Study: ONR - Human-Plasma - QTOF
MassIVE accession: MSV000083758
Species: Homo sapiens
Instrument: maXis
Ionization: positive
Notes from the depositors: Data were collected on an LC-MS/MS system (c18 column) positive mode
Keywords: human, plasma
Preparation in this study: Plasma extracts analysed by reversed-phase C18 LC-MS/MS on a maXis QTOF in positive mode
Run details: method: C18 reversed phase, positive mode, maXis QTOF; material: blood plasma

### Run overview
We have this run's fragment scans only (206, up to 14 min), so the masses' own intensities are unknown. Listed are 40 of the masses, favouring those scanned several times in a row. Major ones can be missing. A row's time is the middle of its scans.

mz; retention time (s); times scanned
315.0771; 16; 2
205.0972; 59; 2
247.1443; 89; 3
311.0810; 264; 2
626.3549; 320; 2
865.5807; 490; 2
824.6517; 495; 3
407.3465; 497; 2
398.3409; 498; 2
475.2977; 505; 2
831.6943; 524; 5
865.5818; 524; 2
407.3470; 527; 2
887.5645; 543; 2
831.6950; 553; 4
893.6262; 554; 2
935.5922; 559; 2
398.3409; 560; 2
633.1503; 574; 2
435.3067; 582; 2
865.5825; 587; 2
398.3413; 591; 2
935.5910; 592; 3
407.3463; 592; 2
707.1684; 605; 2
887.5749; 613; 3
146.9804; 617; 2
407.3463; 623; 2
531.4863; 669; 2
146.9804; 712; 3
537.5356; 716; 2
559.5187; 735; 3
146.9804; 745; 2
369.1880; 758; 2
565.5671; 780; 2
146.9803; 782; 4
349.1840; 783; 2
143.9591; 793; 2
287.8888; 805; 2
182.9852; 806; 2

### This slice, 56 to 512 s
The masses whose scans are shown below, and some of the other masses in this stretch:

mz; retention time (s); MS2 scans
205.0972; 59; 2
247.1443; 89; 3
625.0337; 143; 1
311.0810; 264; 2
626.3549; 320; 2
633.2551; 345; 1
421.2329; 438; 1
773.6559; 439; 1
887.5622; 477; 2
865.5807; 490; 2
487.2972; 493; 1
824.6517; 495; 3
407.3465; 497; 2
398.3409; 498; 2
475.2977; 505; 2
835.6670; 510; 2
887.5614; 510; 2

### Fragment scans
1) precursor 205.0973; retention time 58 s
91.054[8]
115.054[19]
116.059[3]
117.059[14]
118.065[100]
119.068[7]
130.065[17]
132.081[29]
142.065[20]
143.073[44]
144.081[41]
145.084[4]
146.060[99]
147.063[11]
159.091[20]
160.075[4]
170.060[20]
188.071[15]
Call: C11H12N2O2, seen as [M+H]+. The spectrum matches Tryptophan, c1cccc2[nH]cc(CC(N)C(=O)O)c12 (MSI level 2). Class: Indoles and derivatives.
Peaks: 91.054 = C7H7+ | 115.054 = C9H7+ loss of C2H6N2O2 | 118.065 = C8H8N+ from *c1c[nH]c2ccccc12 | 130.065 = C9H8N+ indolylmethyl (quinolinium) | 132.081 = C9H10N+ from *Cc1c[nH]c2ccccc12 | 142.065 = C10H8N+ loss of CH5NO2 | 143.073 = C10H9N+• | 144.081 = C10H10N+ loss of CH3NO2 | 146.060 = C9H8NO+ loss of C2H5NO | 159.091 = C10H11N2+ tryptophan immonium | 170.060 = C11H8NO+ loss of H2O + NH3 | 188.071 = C11H10NO2+ loss of NH3

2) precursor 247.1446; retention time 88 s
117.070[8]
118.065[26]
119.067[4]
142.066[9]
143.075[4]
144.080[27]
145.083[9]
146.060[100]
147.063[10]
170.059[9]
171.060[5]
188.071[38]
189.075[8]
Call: Ion formula C14H19N2O2+; adduct and structure open. Likely class: Carboxylic acids and derivatives.
Peaks: 117.070 = C9H9+ | 118.065 = C8H8N+ | 142.066 = C10H8N+ | 144.080 = C10H10N+ | 146.060 = C9H8NO+ | 188.071 = C11H10NO2+ loss of C3H9N

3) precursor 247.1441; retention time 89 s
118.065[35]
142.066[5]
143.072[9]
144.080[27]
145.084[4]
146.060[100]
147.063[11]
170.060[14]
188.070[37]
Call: Ion formula C14H19N2O2+; adduct and structure open. Likely class: Carboxylic acids and derivatives.
Peaks: 118.065 = C8H8N+ | 142.066 = C10H8N+ | 144.080 = C10H10N+ | 146.060 = C9H8NO+ | 170.060 = C11H8NO+ | 188.070 = C11H10NO2+ loss of C3H9N

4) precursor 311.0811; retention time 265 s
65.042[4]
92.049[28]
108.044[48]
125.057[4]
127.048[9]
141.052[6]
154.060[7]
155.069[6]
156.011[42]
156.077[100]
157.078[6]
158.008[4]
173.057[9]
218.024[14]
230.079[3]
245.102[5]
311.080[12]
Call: [M+H]+ of Sulfadimethoxine (C12H14N4O4S); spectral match. COc1cc(NS(=O)(=O)c2ccc(N)cc2)nc(OC)n1 Could also be Sulfadoxine (COc1ncnc(NS(=O)(=O)c2ccc(N)cc2)c1OC). Compound class: Benzene and substituted derivatives.
Peaks: 92.049 = C6H6N+ | 108.044 = C6H6NO+ | 156.011 = C6H6NO2S+ | 156.077 = C6H10N3O2+ | 218.024 = C6H8N3O4S+ loss of C6H7N | 311.080 = C12H15N4O4S+ (precursor)

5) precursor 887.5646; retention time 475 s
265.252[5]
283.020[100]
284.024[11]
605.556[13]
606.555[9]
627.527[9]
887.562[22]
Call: C45H85NaO13P+; most likely C45H85O13P as [M+Na]+. No structure assigned. Likely class: Glycerophospholipids.
Peaks: 265.252 = C18H33O+ | 283.020 = C6H13NaO9P+ | 887.562 = C45H85NaO13P+ (precursor)

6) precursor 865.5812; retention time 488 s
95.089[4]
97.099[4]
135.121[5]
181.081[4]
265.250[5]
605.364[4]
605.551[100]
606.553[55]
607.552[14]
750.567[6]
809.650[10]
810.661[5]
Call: C45H86O13P+; most likely C45H85O13P as [M+H]+. No structure assigned. Likely class: Glycerophospholipids.
Peaks: 605.551 = C39H73O4+

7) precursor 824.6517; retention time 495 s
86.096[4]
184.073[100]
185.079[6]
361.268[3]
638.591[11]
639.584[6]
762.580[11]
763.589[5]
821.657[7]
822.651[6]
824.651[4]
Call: [M+H]+ of PC O-40:4, C48H90NO7P (rule-based lipid annotation). Only the total of carbons and double bonds is known.
Peaks: 86.096 = C5H12N+ | 184.073 = C5H15NO4P+ | 639.584 = C40H80O3P+ | 762.580 = C45H81NO6P+ | 824.651 = C48H91NO7P+ (precursor)

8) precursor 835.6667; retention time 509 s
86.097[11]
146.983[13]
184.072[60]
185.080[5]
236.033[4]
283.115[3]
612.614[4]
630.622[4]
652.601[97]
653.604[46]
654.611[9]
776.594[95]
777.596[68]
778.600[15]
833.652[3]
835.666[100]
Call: [M+Na]+ of SM 42:2;O2, C47H93N2O6P.
Peaks: 86.097 = C5H12N+ | 146.983 = C2H5NaO4P+ | 776.594 = C44H84NNaO6P+ loss of C3H9N | 835.666 = C47H93N2NaO6P+ (precursor)

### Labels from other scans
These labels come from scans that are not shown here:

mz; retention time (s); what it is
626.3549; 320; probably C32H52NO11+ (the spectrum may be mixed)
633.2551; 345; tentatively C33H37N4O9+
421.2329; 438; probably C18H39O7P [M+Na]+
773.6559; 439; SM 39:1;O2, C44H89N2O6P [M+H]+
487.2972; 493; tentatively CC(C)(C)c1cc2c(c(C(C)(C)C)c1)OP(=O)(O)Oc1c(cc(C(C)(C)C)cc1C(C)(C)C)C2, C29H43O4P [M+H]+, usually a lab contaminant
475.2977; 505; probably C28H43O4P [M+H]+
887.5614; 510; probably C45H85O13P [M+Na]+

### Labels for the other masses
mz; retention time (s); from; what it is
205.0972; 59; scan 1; putatively Tryptophan, C11H12N2O2 [M+H]+
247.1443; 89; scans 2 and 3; C14H19N2O2+
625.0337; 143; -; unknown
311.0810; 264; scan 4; putatively Sulfadimethoxine or an isomer, C12H14N4O4S [M+H]+, often an added standard
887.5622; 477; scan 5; probably C45H85O13P [M+Na]+
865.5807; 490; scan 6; probably C45H85O13P [M+H]+
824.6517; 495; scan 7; PC O-40:4, C48H90NO7P [M+H]+
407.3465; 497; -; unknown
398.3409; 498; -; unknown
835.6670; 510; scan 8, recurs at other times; SM 42:2;O2, C47H93N2O6P [M+Na]+ (perhaps background, or a peak's tail)